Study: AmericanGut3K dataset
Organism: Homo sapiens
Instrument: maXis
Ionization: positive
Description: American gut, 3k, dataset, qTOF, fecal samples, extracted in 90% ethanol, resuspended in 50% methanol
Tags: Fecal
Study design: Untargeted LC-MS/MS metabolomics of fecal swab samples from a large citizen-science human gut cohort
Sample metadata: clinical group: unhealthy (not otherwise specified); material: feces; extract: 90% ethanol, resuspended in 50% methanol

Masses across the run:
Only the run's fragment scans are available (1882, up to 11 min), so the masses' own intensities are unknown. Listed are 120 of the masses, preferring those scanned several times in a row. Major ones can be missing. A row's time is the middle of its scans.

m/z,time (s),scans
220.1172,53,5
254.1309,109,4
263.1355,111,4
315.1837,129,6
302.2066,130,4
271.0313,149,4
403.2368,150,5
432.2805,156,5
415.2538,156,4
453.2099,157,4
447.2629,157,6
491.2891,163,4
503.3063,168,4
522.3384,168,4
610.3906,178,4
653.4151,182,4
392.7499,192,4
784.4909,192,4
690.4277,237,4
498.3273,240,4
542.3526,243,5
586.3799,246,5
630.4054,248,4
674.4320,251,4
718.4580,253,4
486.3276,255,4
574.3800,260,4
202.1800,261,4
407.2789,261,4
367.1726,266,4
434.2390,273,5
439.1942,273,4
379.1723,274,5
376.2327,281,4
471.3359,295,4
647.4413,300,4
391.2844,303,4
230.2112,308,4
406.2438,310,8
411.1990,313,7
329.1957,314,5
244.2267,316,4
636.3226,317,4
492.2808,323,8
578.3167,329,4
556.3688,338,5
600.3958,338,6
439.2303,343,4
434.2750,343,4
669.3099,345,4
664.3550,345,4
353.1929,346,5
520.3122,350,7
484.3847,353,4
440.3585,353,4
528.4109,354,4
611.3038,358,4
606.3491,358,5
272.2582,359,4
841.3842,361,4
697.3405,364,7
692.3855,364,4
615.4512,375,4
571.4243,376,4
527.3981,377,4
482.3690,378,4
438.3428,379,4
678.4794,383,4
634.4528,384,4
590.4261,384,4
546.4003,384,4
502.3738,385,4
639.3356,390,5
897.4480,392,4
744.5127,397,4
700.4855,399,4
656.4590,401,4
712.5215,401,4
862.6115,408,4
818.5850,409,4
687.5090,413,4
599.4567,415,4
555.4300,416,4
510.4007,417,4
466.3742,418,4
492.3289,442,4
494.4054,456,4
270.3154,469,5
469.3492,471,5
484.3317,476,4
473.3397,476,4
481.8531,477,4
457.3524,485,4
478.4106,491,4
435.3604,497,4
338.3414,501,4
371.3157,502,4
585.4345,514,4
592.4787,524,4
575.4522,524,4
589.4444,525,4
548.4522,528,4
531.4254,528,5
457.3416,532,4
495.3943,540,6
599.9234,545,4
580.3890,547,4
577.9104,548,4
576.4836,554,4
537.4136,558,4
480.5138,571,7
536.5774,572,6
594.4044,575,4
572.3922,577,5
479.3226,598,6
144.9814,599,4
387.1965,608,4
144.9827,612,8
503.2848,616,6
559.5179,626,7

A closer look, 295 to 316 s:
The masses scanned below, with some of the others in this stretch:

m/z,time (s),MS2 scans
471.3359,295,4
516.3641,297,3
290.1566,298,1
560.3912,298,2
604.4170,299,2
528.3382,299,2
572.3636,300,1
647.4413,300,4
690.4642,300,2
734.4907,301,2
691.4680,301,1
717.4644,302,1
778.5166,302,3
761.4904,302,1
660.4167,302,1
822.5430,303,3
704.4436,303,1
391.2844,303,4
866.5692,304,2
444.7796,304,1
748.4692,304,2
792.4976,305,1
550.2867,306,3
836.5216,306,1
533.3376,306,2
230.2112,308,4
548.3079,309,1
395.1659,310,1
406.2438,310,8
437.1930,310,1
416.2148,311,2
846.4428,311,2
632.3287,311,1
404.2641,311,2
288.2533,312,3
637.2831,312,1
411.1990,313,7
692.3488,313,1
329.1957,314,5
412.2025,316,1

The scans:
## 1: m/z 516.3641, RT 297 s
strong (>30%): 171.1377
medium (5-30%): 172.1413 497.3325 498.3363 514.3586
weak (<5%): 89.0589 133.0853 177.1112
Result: Formula candidates: C26H50N3O7+ 0.11.

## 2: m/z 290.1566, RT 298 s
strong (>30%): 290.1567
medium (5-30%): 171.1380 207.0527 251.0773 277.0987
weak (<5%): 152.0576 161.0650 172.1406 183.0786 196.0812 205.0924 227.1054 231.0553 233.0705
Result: Probably not a sample metabolite as such: calcium adduct ion, CaC11H28N3OS+. (p = 0.51)

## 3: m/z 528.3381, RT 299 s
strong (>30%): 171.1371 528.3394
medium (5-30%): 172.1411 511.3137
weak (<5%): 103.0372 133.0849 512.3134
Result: [M+NH4]+ of C24H46O11; best candidate, uncertain: CCCCCCCC(=O)OCCOCCOCCOCCOCCOCCOCCOCC(=O)O. (p = 0.63). Class: Carboxylic acids and derivatives.
Candidates for C24H46O11 [M+NH4]+, with the chance of each: CCCCCCCC(=O)OCCOCCOCCOCCOCCOCCOCCOCC(=O)O 63%; CCCCC(CC)C(=O)OCCOCCOCCOCCOCCOCCOCCOCC(=O)O 6%; not listed 31%
Peak formulas, by exact mass: 528.3394 = C24H50NO11+ precursor; 171.1371 = C10H19O2+

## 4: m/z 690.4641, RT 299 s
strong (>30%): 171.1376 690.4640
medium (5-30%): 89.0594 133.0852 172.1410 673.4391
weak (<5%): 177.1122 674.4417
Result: [M+NH4]+ of C32H64O14, probably CCCCCCCC(=O)OCCOCCOCCOCCOCCOCCOCCOCCOCCOCCOCCOCCO. (p = 0.78).
Candidates for C32H64O14 [M+NH4]+, with the chance of each: CCCCCCCC(=O)OCCOCCOCCOCCOCCOCCOCCOCCOCCOCCOCCOCCO 78%; not listed 22%
Peak formulas, by exact mass: 690.4640 = C32H68NO14+ precursor; 673.4391 = C32H65O14+ (NH3 lost); 171.1376 = C10H19O2+ (piece *CCOC(=O)CCCCCCC); 89.0594 = C4H9O2+ (piece *CCOCCO)

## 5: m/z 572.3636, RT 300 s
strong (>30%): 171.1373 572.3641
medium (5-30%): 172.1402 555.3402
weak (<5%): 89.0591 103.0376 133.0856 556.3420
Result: [M+NH4]+ of C26H50O12; best candidate, uncertain: CCCCCCCC(=O)OCCOCCOCCOCCOCCOCCOCCOCCOCC(=O)O. (p = 0.68).
Candidates for C26H50O12 [M+NH4]+, with the chance of each: CCCCCCCC(=O)OCCOCCOCCOCCOCCOCCOCCOCCOCC(=O)O 68%; CCCCC(CC)C(=O)OCCOCCOCCOCCOCCOCCOCCOCCOCC(=O)O 4%; not listed 28%
Peak formulas, by exact mass: 572.3641 = C26H54NO12+ precursor; 171.1373 = C10H19O2+

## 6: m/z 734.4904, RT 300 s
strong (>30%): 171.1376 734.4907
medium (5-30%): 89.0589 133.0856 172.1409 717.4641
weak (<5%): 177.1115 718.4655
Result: [M+NH4]+ of C34H68O15, probably CCCCCCCC(=O)OCCOCCOCCOCCOCCOCCOCCOCCOCCOCCOCCOCCOCCO. (p = 0.74).
Candidates for C34H68O15 [M+NH4]+, with the chance of each: CCCCCCCC(=O)OCCOCCOCCOCCOCCOCCOCCOCCOCCOCCOCCOCCOCCO 74%; CCCCC(CC)C(=O)OCCOCCOCCOCCOCCOCCOCCOCCOCCOCCOCCOCCOCCO 4%; not listed 22%
Peak formulas, by exact mass: 734.4907 = C34H72NO15+ precursor; 717.4641 = C34H69O15+ (NH3 lost); 171.1376 = C10H19O2+ (piece *CCOC(=O)CCCCCCC); 89.0589 = C4H9O2+ (piece *CCOCCO)

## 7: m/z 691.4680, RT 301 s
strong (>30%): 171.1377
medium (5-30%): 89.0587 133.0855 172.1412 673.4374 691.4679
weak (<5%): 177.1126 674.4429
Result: [M+NH4]+ of C32H64O14, probably CCCCCCCC(=O)OCCOCCOCCOCCOCCOCCOCCOCCOCCOCCOCCOCCO. The selected precursor is its M+1 isotope peak. (p = 0.70)

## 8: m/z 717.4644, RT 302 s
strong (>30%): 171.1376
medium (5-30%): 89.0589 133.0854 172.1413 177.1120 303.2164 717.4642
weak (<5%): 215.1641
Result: Appears at about the same time as scan 6, and together they fit one molecule, C34H68O15, as [M+NH4]+ there and [M+H]+ here. [M+H]+ of C34H68O15, probably CCCCCCCC(=O)OCCOCCOCCOCCOCCOCCOCCOCCOCCOCCOCCOCCOCCO. (p = 0.75).
Candidates for C34H68O15 [M+H]+, with the chance of each: CCCCCCCC(=O)OCCOCCOCCOCCOCCOCCOCCOCCOCCOCCOCCOCCOCCO 75%; not listed 25%
Peak formulas, by exact mass: 717.4642 = C34H69O15+ precursor; 303.2164 = C16H31O5+ (piece *CCOCCOCCOCCOC(=O)CCCCCCC); 171.1376 = C10H19O2+ (piece *CCOC(=O)CCCCCCC); 89.0589 = C4H9O2+ (piece *CCOCCO)

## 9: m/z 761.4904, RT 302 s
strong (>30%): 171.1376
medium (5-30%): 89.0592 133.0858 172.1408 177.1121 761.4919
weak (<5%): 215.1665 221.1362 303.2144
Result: [M+H]+ of C36H72O16; best candidate, uncertain: CCCCCCCC(=O)OCCOCCOCCOCCOCCOCCOCCOCCOCCOCCOCCOCCOCCOCCO. (p = 0.70).
Candidates for C36H72O16 [M+H]+, with the chance of each: CCCCCCCC(=O)OCCOCCOCCOCCOCCOCCOCCOCCOCCOCCOCCOCCOCCOCCO 70%; CCCCC(CC)C(=O)OCCOCCOCCOCCOCCOCCOCCOCCOCCOCCOCCOCCOCCOCCO 6%; not listed 24%
Peak formulas, by exact mass: 761.4919 = C36H73O16+ precursor; 171.1376 = C10H19O2+; 89.0592 = C4H9O2+

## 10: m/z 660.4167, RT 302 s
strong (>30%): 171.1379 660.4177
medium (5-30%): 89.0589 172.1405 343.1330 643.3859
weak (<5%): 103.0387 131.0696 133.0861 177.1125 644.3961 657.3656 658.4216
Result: [M+NH4]+ of C30H58O14, probably CCCCCCCC(=O)OCCOCCOCCOCCOCCOCCOCCOCCOCCOCCOCC(=O)O. (p = 0.71). Class: Carboxylic acids and derivatives.
Candidates for C30H58O14 [M+NH4]+, with the chance of each: CCCCCCCC(=O)OCCOCCOCCOCCOCCOCCOCCOCCOCCOCCOCC(=O)O 71%; not listed 29%
Peak formulas, by exact mass: 660.4177 = C30H62NO14+ precursor; 643.3859 = C30H59O14+ (NH3 lost); 171.1379 = C10H19O2+ (piece *CCOC(=O)CCCCCCC); 103.0387 = C4H7O3+ (piece *CCOCC(=O)O); 89.0589 = C4H9O2+

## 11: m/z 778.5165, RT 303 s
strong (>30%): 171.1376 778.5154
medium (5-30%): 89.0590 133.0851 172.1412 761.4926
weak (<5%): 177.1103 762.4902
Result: Elutes with scan 9, and together they fit one molecule, C36H72O16, as [M+H]+ there and [M+NH4]+ here. [M+NH4]+ of C36H72O16, probably CCCCCCCC(=O)OCCOCCOCCOCCOCCOCCOCCOCCOCCOCCOCCOCCOCCOCCO. (p = 0.72). Class: Fatty Acyls.
Candidates for C36H72O16 [M+NH4]+, with the chance of each: CCCCCCCC(=O)OCCOCCOCCOCCOCCOCCOCCOCCOCCOCCOCCOCCOCCOCCO 72%; CCCCC(CC)C(=O)OCCOCCOCCOCCOCCOCCOCCOCCOCCOCCOCCOCCOCCOCCO 4%; not listed 24%
Peak formulas, by exact mass: 778.5154 = C36H76NO16+ precursor; 761.4926 = C36H73O16+ (NH3 lost); 171.1376 = C10H19O2+ (piece *CCOC(=O)CCCCCCC); 89.0590 = C4H9O2+ (piece *CCOCCO)

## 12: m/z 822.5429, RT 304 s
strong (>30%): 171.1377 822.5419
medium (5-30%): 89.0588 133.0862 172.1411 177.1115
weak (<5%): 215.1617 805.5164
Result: [M+NH4]+ of C38H76O17, probably CCCCCCCC(=O)OCCOCCOCCOCCOCCOCCOCCOCCOCCOCCOCCOCCOCCOCCOCCO. (p = 0.73).
Candidates for C38H76O17 [M+NH4]+, with the chance of each: CCCCCCCC(=O)OCCOCCOCCOCCOCCOCCOCCOCCOCCOCCOCCOCCOCCOCCOCCO 73%; CCCCC(CC)C(=O)OCCOCCOCCOCCOCCOCCOCCOCCOCCOCCOCCOCCOCCOCCOCCO 4%; not listed 23%
Peak formulas, by exact mass: 822.5419 = C38H80NO17+ precursor; 171.1377 = C10H19O2+ (piece *CCOC(=O)CCCCCCC); 89.0588 = C4H9O2+ (piece *CCOCCO)

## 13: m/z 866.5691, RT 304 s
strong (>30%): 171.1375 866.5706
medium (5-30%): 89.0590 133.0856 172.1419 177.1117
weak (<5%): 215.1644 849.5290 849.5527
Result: [M+NH4]+ of C40H80O18, probably CCCCCCCC(=O)OCCOCCOCCOCCOCCOCCOCCOCCOCCOCCOCCOCCOCCOCCOCCOCCO. (p = 0.72).
Candidates for C40H80O18 [M+NH4]+, with the chance of each: CCCCCCCC(=O)OCCOCCOCCOCCOCCOCCOCCOCCOCCOCCOCCOCCOCCOCCOCCOCCO 72%; not listed 28%
Peak formulas, by exact mass: 866.5706 = C40H84NO18+ precursor; 171.1375 = C10H19O2+ (piece *CCOC(=O)CCCCCCC); 89.0590 = C4H9O2+ (piece *CCOCCO)

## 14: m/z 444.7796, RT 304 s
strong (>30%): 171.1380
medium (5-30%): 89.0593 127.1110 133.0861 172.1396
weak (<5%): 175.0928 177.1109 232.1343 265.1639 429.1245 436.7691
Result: By mass alone: 171.1380 C10H19O2+, 89.0593 C4H9O2+.

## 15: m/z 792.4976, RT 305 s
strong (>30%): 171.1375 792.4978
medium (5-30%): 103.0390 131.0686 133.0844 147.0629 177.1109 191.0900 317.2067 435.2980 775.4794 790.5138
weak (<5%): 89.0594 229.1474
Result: C36H74NO17+; most likely C36H70O17 as [M+NH4]+. No structure assigned. A better scan would help confirm this. (p = 0.88).
Peak formulas, by exact mass: 792.4978 = C36H74NO17+ precursor; 191.0900 = C8H15O5+; 171.1375 = C10H19O2+; 103.0390 = C4H7O3+; 89.0594 = C4H9O2+

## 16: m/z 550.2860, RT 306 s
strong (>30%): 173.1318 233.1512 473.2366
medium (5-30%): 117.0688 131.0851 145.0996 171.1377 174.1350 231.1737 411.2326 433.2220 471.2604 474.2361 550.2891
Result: Tentative composition C25H44NO12+. A better scan would help confirm this. (p = 0.90).
Peak formulas, by exact mass: 550.2891 = C25H44NO12+ precursor; 473.2366 = C23H37O10+ (C2H7NO2 lost); 471.2604 = C24H39O9+ (CH5NO3 lost); 433.2220 = C24H33O7+; 231.1737 = C16H23O+; 173.1318 = C13H17+; 171.1377 = C10H19O2+; 131.0851 = C10H11+; 117.0688 = C9H9+

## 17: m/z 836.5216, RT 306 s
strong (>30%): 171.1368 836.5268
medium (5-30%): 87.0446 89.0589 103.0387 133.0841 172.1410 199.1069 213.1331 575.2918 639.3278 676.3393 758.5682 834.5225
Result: By mass alone: 103.0387 C4H7O3+, 89.0589 C4H9O2+, 87.0446 C4H7O2+.

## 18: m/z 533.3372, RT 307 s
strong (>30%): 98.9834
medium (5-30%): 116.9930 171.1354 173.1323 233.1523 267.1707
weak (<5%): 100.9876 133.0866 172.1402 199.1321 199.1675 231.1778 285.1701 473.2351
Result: Tentative composition C24H55O8P2+. A better scan would help confirm this. (p = 0.85).
Peak formulas, by exact mass: 267.1707 = C12H28O4P+; 233.1523 = C15H21O2+; 173.1323 = C13H17+; 98.9834 = H4O4P+

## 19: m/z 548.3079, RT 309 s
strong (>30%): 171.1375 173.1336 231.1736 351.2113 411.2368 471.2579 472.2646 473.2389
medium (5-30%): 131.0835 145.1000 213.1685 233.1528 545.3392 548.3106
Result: Tentative composition C26H46NO11+. Another ion of the same compound would help confirm this. (p = 0.71).
Peak formulas, by exact mass: 548.3106 = C26H46NO11+ precursor; 473.2389 = C23H37O10+ (C3H9NO lost); 472.2646 = C24H40O9+•; 471.2579 = C24H39O9+ (C2H7NO2 lost); 411.2368 = C22H35O7+; 233.1528 = C15H21O2+; 231.1736 = C16H23O+; 171.1375 = C10H19O2+; 145.1000 = C11H13+

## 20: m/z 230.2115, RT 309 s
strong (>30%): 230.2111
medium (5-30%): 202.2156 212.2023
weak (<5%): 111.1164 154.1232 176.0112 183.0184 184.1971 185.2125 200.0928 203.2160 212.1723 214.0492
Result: Ion formula C13H28NO2+; adduct and structure open. A better scan would help confirm this.

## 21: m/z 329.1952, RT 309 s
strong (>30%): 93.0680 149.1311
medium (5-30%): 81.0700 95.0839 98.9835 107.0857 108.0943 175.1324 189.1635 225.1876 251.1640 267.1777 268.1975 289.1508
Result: Ion formula C17H29O6+; adduct and structure open. A better scan would help confirm this.

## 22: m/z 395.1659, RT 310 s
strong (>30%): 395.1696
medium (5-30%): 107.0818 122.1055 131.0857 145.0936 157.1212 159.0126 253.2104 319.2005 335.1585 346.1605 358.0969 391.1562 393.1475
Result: By mass alone: 131.0857 C10H11+.

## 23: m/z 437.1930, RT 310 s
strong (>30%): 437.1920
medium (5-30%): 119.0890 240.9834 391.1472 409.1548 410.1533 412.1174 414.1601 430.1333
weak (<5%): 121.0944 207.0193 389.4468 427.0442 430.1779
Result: Tentative composition C24H30NaO6+.

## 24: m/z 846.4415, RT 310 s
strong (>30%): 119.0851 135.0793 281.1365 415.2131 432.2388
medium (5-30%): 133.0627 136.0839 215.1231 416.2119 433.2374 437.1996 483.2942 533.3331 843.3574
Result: Tentative composition C48H64NO12+. Another ion of the same compound would help confirm this. (p = 0.69).
Peak formulas, by exact mass: 533.3331 = C27H49O10+; 483.2942 = C26H43O8+; 437.1996 = C19H33O11+; 433.2374 = C28H33O4+; 432.2388 = C24H34NO6+; 416.2119 = C16H34NO11+; 281.1365 = C15H21O5+; 135.0793 = C9H11O+; 119.0851 = C9H11+

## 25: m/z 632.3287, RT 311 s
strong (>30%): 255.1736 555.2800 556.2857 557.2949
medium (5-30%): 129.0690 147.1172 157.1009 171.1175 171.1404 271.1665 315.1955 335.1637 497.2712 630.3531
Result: Tentative composition C30H50NO13+. A better scan would help confirm this. (p = 0.78).
Peak formulas, by exact mass: 557.2949 = C28H45O11+ (C2H5NO2 lost); 556.2857 = C28H44O11+•; 555.2800 = C28H43O11+ (C2H7NO2 lost); 497.2712 = C26H41O9+; 335.1637 = C22H23O3+; 315.1955 = C20H27O3+; 255.1736 = C18H23O+; 171.1175 = C13H15+; 157.1009 = C12H13+; 147.1172 = C11H15+; 129.0690 = C10H9+

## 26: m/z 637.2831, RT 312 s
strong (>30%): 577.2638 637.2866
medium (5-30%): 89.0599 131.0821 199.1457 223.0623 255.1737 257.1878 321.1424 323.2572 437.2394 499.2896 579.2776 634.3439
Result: Losses from the precursor: C2H4O2 to 577.2638. By mass alone: 89.0599 C4H9O2+. Possible markers: 89.0599 (polyethylene glycol unit).

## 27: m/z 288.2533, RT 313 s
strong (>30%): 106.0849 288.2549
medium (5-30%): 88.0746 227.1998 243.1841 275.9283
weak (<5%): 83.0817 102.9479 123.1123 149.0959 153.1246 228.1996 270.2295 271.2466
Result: Ion formula C16H34NO3+; adduct and structure open. A better scan would help confirm this.

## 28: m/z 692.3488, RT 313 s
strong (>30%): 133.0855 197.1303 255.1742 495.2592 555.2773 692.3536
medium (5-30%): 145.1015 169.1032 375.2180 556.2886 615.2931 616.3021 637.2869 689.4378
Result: Tentative composition C32H54NO15+. Another ion of the same compound would help confirm this. (p = 0.73).
Peak formulas, by exact mass: 692.3536 = C32H54NO15+ precursor; 556.2886 = C31H42NO8+; 555.2773 = C28H43O11+; 495.2592 = C26H39O9+; 255.1742 = C18H23O+; 145.1015 = C11H13+

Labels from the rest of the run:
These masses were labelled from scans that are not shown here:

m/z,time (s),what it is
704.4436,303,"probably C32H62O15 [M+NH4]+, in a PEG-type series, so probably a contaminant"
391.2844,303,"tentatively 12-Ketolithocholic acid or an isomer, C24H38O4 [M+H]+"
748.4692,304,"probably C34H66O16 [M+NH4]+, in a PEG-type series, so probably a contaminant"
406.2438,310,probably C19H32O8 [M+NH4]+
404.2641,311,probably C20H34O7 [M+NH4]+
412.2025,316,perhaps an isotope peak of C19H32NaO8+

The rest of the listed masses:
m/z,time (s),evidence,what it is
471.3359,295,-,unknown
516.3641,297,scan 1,unknown
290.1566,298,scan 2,probably a calcium adduct ion
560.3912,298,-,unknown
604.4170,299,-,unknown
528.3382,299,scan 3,"tentatively CCCCCCCC(=O)OCCOCCOCCOCCOCCOCCOCCOCC(=O)O, C24H46O11 [M+NH4]+, usually a lab contaminant"
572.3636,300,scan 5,"tentatively CCCCCCCC(=O)OCCOCCOCCOCCOCCOCCOCCOCCOCC(=O)O, C26H50O12 [M+NH4]+, usually a lab contaminant"
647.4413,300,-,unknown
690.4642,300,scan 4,"likely CCCCCCCC(=O)OCCOCCOCCOCCOCCOCCOCCOCCOCCOCCOCCOCCO, C32H64O14 [M+NH4]+, usually a lab contaminant"
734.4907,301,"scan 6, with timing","probably [M+NH4]+ of the molecule that gives 717.4644 (C34H68O15), usually a lab contaminant"
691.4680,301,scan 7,perhaps an isotope peak of C32H68NO14+
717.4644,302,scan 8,"likely CCCCCCCC(=O)OCCOCCOCCOCCOCCOCCOCCOCCOCCOCCOCCOCCOCCO, C34H68O15 [M+H]+, usually a lab contaminant"
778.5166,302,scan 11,"likely CCCCCCCC(=O)OCCOCCOCCOCCOCCOCCOCCOCCOCCOCCOCCOCCOCCOCCO, C36H72O16 [M+NH4]+, usually a lab contaminant"
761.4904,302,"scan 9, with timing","probably [M+H]+ of the molecule that gives 778.5166 (C36H72O16), usually a lab contaminant"
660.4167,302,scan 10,"likely CCCCCCCC(=O)OCCOCCOCCOCCOCCOCCOCCOCCOCCOCCOCC(=O)O, C30H58O14 [M+NH4]+, usually a lab contaminant"
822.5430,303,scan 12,"likely CCCCCCCC(=O)OCCOCCOCCOCCOCCOCCOCCOCCOCCOCCOCCOCCOCCOCCOCCO, C38H76O17 [M+NH4]+, usually a lab contaminant"
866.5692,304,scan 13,"likely CCCCCCCC(=O)OCCOCCOCCOCCOCCOCCOCCOCCOCCOCCOCCOCCOCCOCCOCCOCCO, C40H80O18 [M+NH4]+, usually a lab contaminant"
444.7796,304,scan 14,unknown
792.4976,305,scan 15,"probably C36H70O17 [M+NH4]+, in a PEG-type series, so probably a contaminant"
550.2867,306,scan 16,tentatively C25H44NO12+
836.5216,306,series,"likely an ethoxylated polymer, one of a series with steps of C2H4O"
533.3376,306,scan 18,tentatively C24H55O8P2+
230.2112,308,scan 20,probably C13H28NO2+
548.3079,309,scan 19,tentatively C26H46NO11+
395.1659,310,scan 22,unknown
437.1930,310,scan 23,tentatively C24H30NaO6+
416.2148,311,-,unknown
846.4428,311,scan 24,tentatively C48H64NO12+
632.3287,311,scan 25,tentatively C30H50NO13+
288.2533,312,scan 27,probably C16H34NO3+
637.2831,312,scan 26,unknown
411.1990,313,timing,probably [M+Na]+ of the molecule that gives 406.2438 (C19H32O8)
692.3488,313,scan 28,tentatively C32H54NO15+
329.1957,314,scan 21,probably C17H29O6+

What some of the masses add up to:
- At 302 s, 2 masses probably come from one molecule, likely CCCCCCCC(=O)OCCOCCOCCOCCOCCOCCOCCOCCOCCOCCOCCOCCOCCO (C34H68O15), usually a lab contaminant: 717.4644 [M+H]+ and 734.4907 [M+NH4]+.
- At 302 s, 2 masses probably come from one molecule, likely CCCCCCCC(=O)OCCOCCOCCOCCOCCOCCOCCOCCOCCOCCOCCOCCOCCOCCO (C36H72O16), usually a lab contaminant: 778.5166 [M+NH4]+ and 761.4904 [M+H]+.
- At 310 s, 2 masses probably come from one molecule, C19H32O8: 406.2438 [M+NH4]+ and 411.1990 [M+Na]+.